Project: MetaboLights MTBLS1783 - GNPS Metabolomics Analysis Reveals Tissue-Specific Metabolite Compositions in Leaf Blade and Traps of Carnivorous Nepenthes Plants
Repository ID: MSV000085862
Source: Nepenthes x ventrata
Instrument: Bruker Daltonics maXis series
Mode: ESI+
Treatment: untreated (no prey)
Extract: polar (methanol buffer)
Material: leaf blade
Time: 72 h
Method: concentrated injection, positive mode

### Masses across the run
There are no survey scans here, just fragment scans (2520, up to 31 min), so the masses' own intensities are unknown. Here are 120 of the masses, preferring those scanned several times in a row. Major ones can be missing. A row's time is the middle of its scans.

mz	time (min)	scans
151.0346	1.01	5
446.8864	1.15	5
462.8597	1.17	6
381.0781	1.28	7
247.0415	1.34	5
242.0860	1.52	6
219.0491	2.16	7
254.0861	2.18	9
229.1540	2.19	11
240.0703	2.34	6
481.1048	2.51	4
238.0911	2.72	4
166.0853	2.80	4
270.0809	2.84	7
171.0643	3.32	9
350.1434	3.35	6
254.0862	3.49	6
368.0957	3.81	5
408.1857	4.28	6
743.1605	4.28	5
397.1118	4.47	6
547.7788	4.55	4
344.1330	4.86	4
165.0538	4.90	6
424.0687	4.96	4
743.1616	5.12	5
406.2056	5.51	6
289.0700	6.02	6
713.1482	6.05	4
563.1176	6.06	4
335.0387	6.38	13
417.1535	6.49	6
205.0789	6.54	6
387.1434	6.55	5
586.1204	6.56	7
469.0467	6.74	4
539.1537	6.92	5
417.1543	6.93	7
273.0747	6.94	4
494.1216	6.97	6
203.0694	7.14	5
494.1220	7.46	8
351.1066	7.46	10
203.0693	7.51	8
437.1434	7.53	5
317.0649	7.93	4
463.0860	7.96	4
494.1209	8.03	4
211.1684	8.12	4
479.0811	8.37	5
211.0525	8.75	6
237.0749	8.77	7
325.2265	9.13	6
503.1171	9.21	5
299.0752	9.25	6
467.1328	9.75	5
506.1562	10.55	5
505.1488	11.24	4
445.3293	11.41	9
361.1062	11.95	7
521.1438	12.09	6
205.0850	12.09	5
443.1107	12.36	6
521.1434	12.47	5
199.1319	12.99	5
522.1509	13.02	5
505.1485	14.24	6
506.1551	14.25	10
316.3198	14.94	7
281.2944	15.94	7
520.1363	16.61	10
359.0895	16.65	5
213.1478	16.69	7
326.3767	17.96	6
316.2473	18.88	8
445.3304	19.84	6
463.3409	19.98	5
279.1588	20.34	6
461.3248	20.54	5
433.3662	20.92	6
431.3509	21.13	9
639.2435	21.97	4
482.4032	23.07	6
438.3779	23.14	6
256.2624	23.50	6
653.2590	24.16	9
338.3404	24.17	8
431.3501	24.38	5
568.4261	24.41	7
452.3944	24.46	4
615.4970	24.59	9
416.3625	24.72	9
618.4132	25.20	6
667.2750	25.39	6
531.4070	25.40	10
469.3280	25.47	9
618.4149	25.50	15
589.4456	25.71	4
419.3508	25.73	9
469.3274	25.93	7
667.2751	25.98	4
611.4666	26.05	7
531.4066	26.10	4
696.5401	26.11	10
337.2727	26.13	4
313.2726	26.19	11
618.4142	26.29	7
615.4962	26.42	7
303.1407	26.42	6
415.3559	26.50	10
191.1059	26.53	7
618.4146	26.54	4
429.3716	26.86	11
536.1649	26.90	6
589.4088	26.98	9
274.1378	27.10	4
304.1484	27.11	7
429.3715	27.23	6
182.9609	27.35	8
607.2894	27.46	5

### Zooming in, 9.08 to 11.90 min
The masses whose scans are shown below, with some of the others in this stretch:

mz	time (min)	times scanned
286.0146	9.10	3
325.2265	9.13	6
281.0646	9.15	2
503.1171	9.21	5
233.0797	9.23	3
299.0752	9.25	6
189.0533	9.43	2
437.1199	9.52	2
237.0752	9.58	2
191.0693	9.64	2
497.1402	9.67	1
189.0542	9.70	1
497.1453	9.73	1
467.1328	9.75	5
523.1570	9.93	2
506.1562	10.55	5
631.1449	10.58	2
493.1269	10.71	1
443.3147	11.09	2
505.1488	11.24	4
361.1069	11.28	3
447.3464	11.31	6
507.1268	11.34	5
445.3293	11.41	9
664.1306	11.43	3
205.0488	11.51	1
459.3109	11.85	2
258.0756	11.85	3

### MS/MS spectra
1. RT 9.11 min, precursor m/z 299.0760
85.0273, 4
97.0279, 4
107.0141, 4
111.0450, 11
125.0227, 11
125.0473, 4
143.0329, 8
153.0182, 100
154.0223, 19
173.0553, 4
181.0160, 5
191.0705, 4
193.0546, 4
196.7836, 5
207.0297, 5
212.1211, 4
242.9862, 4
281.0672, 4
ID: Tentative composition C13H15O8+. This scan alone may not settle the call. Confidence 0.80.
Assigned peaks:
  m/z 207.0297 C10H7O5+ (loss of C3H8O3)
  m/z 191.0705 C11H11O3+
  m/z 153.0182 C7H5O4+
  m/z 143.0329 C6H7O4+
  m/z 125.0227 C6H5O3+

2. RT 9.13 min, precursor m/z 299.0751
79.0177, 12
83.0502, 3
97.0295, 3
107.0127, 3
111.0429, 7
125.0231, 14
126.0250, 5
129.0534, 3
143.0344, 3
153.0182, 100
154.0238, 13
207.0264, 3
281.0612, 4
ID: Ion formula C13H15O8+; adduct and structure open. May be an in-source fragment. Confidence 1.00.
Assigned peaks:
  m/z 153.0182 C7H5O4+
  m/z 125.0231 C6H5O3+
  m/z 111.0429 C6H7O2+
  m/z 79.0177 C5H3O+

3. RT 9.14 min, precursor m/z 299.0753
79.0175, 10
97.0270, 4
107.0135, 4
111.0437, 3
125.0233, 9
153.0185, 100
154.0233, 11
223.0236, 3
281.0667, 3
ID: Ion formula C13H15O8+; adduct and structure open. Confidence 1.00. Likely class: Benzene and substituted derivatives. May be an in-source fragment.
Assigned peaks:
  m/z 153.0185 C7H5O4+
  m/z 125.0233 C6H5O3+
  m/z 97.0270 C5H5O2+
  m/z 79.0175 C5H3O+

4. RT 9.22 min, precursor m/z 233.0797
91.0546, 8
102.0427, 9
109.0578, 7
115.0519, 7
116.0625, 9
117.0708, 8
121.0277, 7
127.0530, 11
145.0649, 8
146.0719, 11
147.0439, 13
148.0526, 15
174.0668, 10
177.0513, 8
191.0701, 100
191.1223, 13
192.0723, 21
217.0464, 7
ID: Likely formula C13H12O4 ([M+H]+, ion C13H13O4+). Confidence 0.93.
Assigned peaks:
  m/z 191.0701 C11H11O3+ (loss of C2H2O)
  m/z 148.0526 C9H8O2+•
  m/z 147.0439 C9H7O2+ (loss of C4H6O2)
  m/z 146.0719 C10H10O+•
  m/z 145.0649 C10H9O+ (loss of C3H4O3)
  m/z 127.0530 C10H7+
  m/z 121.0277 C7H5O2+
  m/z 117.0708 C9H9+
  m/z 91.0546 C7H7+

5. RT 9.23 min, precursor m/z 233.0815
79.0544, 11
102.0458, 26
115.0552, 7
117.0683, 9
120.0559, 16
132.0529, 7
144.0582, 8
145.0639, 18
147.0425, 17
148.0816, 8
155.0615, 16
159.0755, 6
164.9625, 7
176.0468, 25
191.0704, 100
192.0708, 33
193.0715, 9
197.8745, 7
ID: Likely formula C13H12O4 ([M+H]+, ion C13H13O4+). Confidence 0.92.
Assigned peaks:
  m/z 191.0704 C11H11O3+ (loss of C2H2O)
  m/z 176.0468 C10H8O3+•
  m/z 147.0425 C9H7O2+ (loss of C4H6O2)
  m/z 145.0639 C10H9O+ (loss of C3H4O3)
  m/z 120.0559 C8H8O+•
  m/z 117.0683 C9H9+
  m/z 102.0458 C8H6+•
  m/z 79.0544 C6H7+

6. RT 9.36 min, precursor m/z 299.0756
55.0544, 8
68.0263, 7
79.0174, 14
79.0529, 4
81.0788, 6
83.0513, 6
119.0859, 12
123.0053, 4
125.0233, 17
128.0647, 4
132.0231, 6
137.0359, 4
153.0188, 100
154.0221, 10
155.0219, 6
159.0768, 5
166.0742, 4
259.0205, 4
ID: Ion formula C13H15O8+; adduct and structure open. Confidence 1.00.
Possible structures (probability):
  O=C(OC1COC2C(O)COC12)c1cc(O)c(O)c(O)c1 as [M+H]+: 0.08
  CC1OC(O)C(OC(=O)c2cc(O)c(O)c(O)c2)C(O)C1O as [M+H-H2O]+ (in silico): 0.06
  CC(O)C(O)C(O)C(C=O)OC(=O)c1cc(O)c(O)c(O)c1 as [M+H-H2O]+ (in silico): 0.06
  CC1OC(O)C(O)C(OC(=O)c2cc(O)c(O)c(O)c2)C1O as [M+H-H2O]+: 0.05
  none of these: 0.75
Assigned peaks:
  m/z 153.0188 C7H5O4+
  m/z 125.0233 C6H5O3+
  m/z 119.0859 C9H11+
  m/z 79.0174 C5H3O+
  m/z 55.0544 C4H7+

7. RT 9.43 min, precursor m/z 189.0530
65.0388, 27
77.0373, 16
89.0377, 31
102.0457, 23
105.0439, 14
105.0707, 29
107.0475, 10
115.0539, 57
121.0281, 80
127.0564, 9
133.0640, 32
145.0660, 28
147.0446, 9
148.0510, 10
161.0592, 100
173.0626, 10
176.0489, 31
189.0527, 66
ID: Ion formula C11H9O3+; adduct and structure open. Confidence 1.00.
Assigned peaks:
  m/z 189.0527 precursor
  m/z 161.0592 C10H9O2+ (loss of CO)
  m/z 147.0446 C9H7O2+ (loss of C2H2O)
  m/z 133.0640 C9H9O+ (loss of C2O2)
  m/z 121.0281 C7H5O2+ (loss of C4H4O)
  m/z 115.0539 C9H7+ (loss of C2H2O3)
  m/z 105.0707 C8H9+ (loss of C3O3)
  m/z 102.0457 C8H6+•
  m/z 89.0377 C7H5+
  m/z 77.0373 C6H5+
  m/z 65.0388 C5H5+

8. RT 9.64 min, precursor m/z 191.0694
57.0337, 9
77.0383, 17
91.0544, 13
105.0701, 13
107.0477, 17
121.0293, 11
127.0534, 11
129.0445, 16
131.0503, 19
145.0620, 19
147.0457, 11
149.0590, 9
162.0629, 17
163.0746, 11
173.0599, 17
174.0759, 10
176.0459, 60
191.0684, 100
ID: Ion formula C11H11O3+; adduct and structure open. Confidence 1.00.
Possible structures for C11H10O3 [M+H]+ (probability):
  Altechromone A, Cc1cc(=O)c2c(C)cc(O)cc2o1: 0.20
  7-hydroxy-8-methyl-2H-chromene-3-carbaldehyde, Cc1c(O)ccc2c1OCC(C=O)=C2: 0.03
  none of these: 0.77
Assigned peaks:
  m/z 191.0684 precursor
  m/z 176.0459 C10H8O3+•
  m/z 173.0599 C11H9O2+ (loss of H2O)
  m/z 163.0746 C10H11O2+ (loss of CO)
  m/z 149.0590 C9H9O2+ (loss of C2H2O)
  m/z 127.0534 C10H7+ (loss of CH2O2 + H2O)
  m/z 121.0293 C7H5O2+ (loss of C4H6O)
  m/z 107.0477 C7H7O+ (loss of C4H4O2)
  m/z 105.0701 C8H9+ (loss of C3H2O3)
  m/z 91.0544 C7H7+
  m/z 77.0383 C6H5+
  m/z 57.0337 C3H5O+

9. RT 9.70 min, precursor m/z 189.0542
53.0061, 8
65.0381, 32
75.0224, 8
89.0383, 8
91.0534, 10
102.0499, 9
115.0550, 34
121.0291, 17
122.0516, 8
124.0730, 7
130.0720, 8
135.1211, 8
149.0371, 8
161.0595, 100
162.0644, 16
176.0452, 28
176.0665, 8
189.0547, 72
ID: Likely formula C11H8O3 ([M+H]+, ion C11H9O3+). Confidence 0.90.
Possible structures for C11H8O3 [M+H]+ (probability):
  Isoplumbagin, CC1=CC(=O)c2cccc(O)c2C1=O: 0.07
  Plumbagin, CC1=CC(=O)c2c(O)cccc2C1=O: 0.04
  none of these: 0.89
Assigned peaks:
  m/z 189.0547 precursor
  m/z 176.0452 C10H8O3+•
  m/z 161.0595 C10H9O2+ (loss of CO)
  m/z 121.0291 C7H5O2+ (loss of C4H4O)
  m/z 115.0550 C9H7+ (loss of C2H2O3)
  m/z 91.0534 C7H7+ (loss of C4H2O3)
  m/z 89.0383 C7H5+
  m/z 65.0381 C5H5+

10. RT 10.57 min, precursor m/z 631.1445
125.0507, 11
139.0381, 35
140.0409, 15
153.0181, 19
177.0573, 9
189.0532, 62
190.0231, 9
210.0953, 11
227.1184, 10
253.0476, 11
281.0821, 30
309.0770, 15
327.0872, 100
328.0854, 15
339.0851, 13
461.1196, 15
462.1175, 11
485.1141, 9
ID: Candidate ion formulas, none certain: C22H35N2O15S2+ 0.21.

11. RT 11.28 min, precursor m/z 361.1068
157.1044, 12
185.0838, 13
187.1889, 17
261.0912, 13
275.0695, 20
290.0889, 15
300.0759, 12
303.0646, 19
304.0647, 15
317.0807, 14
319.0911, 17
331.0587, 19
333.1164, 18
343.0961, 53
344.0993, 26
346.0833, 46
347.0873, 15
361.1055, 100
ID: Ion formula C22H17O5+; adduct and structure open. This scan alone may not settle the call.

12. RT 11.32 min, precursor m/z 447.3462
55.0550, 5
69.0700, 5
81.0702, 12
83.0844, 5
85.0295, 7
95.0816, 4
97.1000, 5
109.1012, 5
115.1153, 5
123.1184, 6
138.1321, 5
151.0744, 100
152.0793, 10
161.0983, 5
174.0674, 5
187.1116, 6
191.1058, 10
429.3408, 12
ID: Likely formula C28H46O4 ([M+H]+, ion C28H47O4+). Confidence 0.73. Likely class: Prenol lipids.
Possible structures for C28H46O4 [M+H]+ (probability):
  13'-Carboxy-gamma-tocopherol, Cc1c(O)cc2c(c1C)OC(C)(CCCC(C)CCCC(C)CCCC(C)C(=O)O)CC2: 0.20
  COc1cc(C)c2c(c1)CCC(C)(CCCC(C)CCCC(C)CCCC(C)C(=O)O)O2: 0.05
  none of these: 0.75
Assigned peaks:
  m/z 191.1058 C12H15O2+
  m/z 187.1116 C13H15O+
  m/z 151.0744 C9H11O2+
  m/z 109.1012 C8H13+
  m/z 97.1000 C7H13+
  m/z 83.0844 C6H11+
  m/z 81.0702 C6H9+
  m/z 69.0700 C5H9+
  m/z 55.0550 C4H7+

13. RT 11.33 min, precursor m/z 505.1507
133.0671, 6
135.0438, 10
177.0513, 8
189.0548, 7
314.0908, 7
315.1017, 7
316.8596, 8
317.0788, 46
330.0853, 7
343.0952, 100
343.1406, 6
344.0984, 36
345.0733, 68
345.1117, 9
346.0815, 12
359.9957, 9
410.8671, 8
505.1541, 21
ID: Likely metal adduct ion. Confidence 0.50.

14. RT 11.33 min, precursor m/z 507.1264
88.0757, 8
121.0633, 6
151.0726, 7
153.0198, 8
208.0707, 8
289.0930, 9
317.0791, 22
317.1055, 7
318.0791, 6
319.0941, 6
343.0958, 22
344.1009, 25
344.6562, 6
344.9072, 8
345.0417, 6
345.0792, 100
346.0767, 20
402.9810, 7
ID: Low-mass fragments fit 88.0757 C4H10NO+.

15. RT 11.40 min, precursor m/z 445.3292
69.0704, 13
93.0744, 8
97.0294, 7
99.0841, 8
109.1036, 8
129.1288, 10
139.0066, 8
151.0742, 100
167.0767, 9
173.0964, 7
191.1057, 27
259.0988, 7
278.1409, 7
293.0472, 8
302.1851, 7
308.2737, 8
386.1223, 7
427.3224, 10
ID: Ion formula C28H45O4+; adduct and structure open. Confidence 0.95.
Assigned peaks:
  m/z 427.3224 C28H43O3+ (loss of H2O)
  m/z 191.1057 C12H15O2+
  m/z 173.0964 C12H13O+
  m/z 151.0742 C9H11O2+
  m/z 97.0294 C5H5O2+
  m/z 69.0704 C5H9+

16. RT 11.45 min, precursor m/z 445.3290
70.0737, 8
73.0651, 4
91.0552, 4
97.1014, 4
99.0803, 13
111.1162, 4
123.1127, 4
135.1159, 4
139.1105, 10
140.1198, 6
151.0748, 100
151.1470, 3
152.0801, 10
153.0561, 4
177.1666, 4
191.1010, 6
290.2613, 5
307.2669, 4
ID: Tentative composition C28H45O4+. Confidence 0.84.
Assigned peaks:
  m/z 151.0748 C9H11O2+
  m/z 139.1105 C9H15O+
  m/z 135.1159 C10H15+
  m/z 111.1162 C8H15+
  m/z 99.0803 C6H11O+
  m/z 91.0552 C7H7+

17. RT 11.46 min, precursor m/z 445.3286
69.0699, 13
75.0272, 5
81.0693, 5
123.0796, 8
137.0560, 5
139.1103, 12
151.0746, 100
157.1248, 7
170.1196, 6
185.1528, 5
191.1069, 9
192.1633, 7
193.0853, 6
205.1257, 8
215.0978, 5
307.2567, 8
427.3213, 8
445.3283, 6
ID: Tentative composition C28H45O4+. Confidence 0.84.
Assigned peaks:
  m/z 445.3283 precursor
  m/z 427.3213 C28H43O3+ (loss of H2O)
  m/z 193.0853 C11H13O3+
  m/z 191.1069 C12H15O2+
  m/z 185.1528 C11H21O2+
  m/z 151.0746 C9H11O2+
  m/z 139.1103 C9H15O+
  m/z 123.0796 C8H11O+
  m/z 81.0693 C6H9+
  m/z 69.0699 C5H9+

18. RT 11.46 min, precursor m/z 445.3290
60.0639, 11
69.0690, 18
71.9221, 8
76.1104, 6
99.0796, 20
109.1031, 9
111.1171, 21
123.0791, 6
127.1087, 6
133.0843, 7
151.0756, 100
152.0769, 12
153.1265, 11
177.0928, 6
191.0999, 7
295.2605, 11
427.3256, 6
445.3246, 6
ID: Tentative composition C28H45O4+. Confidence 0.81.
Assigned peaks:
  m/z 445.3246 precursor
  m/z 295.2605 C19H35O2+
  m/z 153.1265 C10H17O+
  m/z 151.0756 C9H11O2+
  m/z 123.0791 C8H11O+
  m/z 111.1171 C8H15+
  m/z 99.0796 C6H11O+
  m/z 69.0690 C5H9+

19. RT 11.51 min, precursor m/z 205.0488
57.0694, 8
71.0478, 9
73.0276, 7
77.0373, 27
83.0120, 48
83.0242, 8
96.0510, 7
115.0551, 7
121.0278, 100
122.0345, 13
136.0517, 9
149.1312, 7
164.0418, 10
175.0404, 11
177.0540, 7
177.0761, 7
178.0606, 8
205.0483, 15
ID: Likely formula C11H8O4 ([M+H]+, ion C11H9O4+). Confidence 0.91.
Possible structures for C11H8O4 [M+H]+ (probability):
  CC(=O)c1c(O)c2ccccc2oc1=O: 0.43
  2-methoxy-4-oxochromene-3-carbaldehyde, COc1oc2ccccc2c(=O)c1C=O: 0.12
  none of these: 0.45
Assigned peaks:
  m/z 205.0483 precursor
  m/z 177.0540 C10H9O3+ (loss of CO)
  m/z 121.0278 C7H5O2+ (loss of C4H4O2)
  m/z 115.0551 C9H7+ (loss of C2H2O4)
  m/z 83.0120 C4H3O2+
  m/z 77.0373 C6H5+
  m/z 73.0276 C3H5O2+

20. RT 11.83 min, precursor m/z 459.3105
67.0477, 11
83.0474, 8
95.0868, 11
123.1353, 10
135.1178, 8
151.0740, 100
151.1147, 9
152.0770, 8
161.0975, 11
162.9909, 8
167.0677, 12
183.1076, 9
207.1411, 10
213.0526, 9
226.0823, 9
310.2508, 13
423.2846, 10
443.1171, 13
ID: Tentative composition C28H43O5+. Confidence 0.60.
Assigned peaks:
  m/z 213.0526 C13H9O3+
  m/z 151.0740 C9H11O2+

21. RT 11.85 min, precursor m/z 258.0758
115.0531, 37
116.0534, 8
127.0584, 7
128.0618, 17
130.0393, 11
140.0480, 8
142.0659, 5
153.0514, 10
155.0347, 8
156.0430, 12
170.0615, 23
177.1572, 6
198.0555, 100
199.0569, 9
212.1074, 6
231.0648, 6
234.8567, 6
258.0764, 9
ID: Likely formula C14H11NO4 ([M+H]+, ion C14H12NO4+). Confidence 0.92.
Assigned peaks:
  m/z 258.0764 precursor
  m/z 231.0648 C13H11O4+ (loss of HCN)
  m/z 198.0555 C12H8NO2+ (loss of C2H4O2)
  m/z 156.0430 C10H6NO+
  m/z 155.0347 C7H7O4+
  m/z 142.0659 C10H8N+
  m/z 140.0480 C10H6N+
  m/z 128.0618 C10H8+•
  m/z 115.0531 C9H7+

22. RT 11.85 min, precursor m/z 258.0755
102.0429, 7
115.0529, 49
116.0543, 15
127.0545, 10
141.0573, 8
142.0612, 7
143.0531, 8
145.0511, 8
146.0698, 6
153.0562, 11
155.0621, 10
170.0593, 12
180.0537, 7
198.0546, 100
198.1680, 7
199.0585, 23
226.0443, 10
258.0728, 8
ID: Likely formula C14H11NO4 ([M+H]+, ion C14H12NO4+). Confidence 0.84.
Assigned peaks:
  m/z 258.0728 precursor
  m/z 198.0546 C12H8NO2+ (loss of C2H4O2)
  m/z 170.0593 C11H8NO+ (loss of C3H4O3)
  m/z 153.0562 C11H7N+•
  m/z 127.0545 C10H7+
  m/z 115.0529 C9H7+

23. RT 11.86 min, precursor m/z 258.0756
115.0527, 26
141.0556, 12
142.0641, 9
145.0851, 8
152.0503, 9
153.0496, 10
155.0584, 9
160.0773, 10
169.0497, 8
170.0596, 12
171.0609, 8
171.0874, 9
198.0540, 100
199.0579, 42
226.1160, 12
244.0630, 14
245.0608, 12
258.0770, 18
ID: Likely formula C14H11NO4 ([M+H]+, ion C14H12NO4+). This scan alone may not settle the call. Confidence 0.83.
Assigned peaks:
  m/z 258.0770 precursor
  m/z 198.0540 C12H8NO2+ (loss of C2H4O2)
  m/z 170.0596 C11H8NO+ (loss of C3H4O3)
  m/z 169.0497 C8H9O4+ (loss of C6H3N)
  m/z 152.0503 C11H6N+
  m/z 142.0641 C10H8N+
  m/z 141.0556 C10H7N+•
  m/z 115.0527 C9H7+

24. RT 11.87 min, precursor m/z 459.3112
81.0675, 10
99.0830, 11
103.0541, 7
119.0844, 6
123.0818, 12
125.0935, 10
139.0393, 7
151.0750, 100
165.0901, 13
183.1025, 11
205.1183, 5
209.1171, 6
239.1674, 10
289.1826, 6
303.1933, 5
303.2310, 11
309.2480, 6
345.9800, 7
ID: Ion formula C28H43O5+; adduct and structure open. This scan alone may not settle the call. Confidence 0.90.
Assigned peaks:
  m/z 303.2310 C20H31O2+
  m/z 303.1933 C19H27O3+
  m/z 209.1171 C12H17O3+
  m/z 165.0901 C10H13O2+
  m/z 151.0750 C9H11O2+
  m/z 139.0393 C7H7O3+
  m/z 119.0844 C9H11+
  m/z 103.0541 C8H7+

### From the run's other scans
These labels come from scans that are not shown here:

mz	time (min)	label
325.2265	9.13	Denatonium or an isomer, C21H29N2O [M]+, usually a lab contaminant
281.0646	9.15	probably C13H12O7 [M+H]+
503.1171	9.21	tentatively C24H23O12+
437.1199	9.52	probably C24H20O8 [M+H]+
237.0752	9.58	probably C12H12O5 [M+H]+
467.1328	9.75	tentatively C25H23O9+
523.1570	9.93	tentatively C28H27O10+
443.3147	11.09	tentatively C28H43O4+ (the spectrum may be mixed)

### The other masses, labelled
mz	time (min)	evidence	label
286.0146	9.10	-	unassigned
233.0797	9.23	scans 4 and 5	probably C13H12O4 [M+H]+
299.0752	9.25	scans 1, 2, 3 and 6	tentatively C13H15O8+
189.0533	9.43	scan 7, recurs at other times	C11H9O3+ (perhaps background, or a peak's tail)
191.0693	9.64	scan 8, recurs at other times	C11H11O3+ (perhaps background, or a peak's tail)
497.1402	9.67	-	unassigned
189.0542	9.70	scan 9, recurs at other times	probably C11H8O3 [M+H]+ (perhaps background, or a peak's tail)
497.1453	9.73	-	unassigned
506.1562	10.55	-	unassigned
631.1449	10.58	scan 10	unassigned
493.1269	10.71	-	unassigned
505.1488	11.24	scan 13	probably a metal adduct ion
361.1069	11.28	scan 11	probably C22H17O5+
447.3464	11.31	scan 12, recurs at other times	probably C28H46O4 [M+H]+ (perhaps background, or a peak's tail)
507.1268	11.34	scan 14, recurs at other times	unassigned (perhaps background, or a peak's tail)
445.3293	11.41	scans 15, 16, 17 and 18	C28H45O4+
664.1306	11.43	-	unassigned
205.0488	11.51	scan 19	probably C11H8O4 [M+H]+
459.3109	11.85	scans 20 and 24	tentatively C28H43O5+
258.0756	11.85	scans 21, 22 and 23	probably C14H11NO4 [M+H]+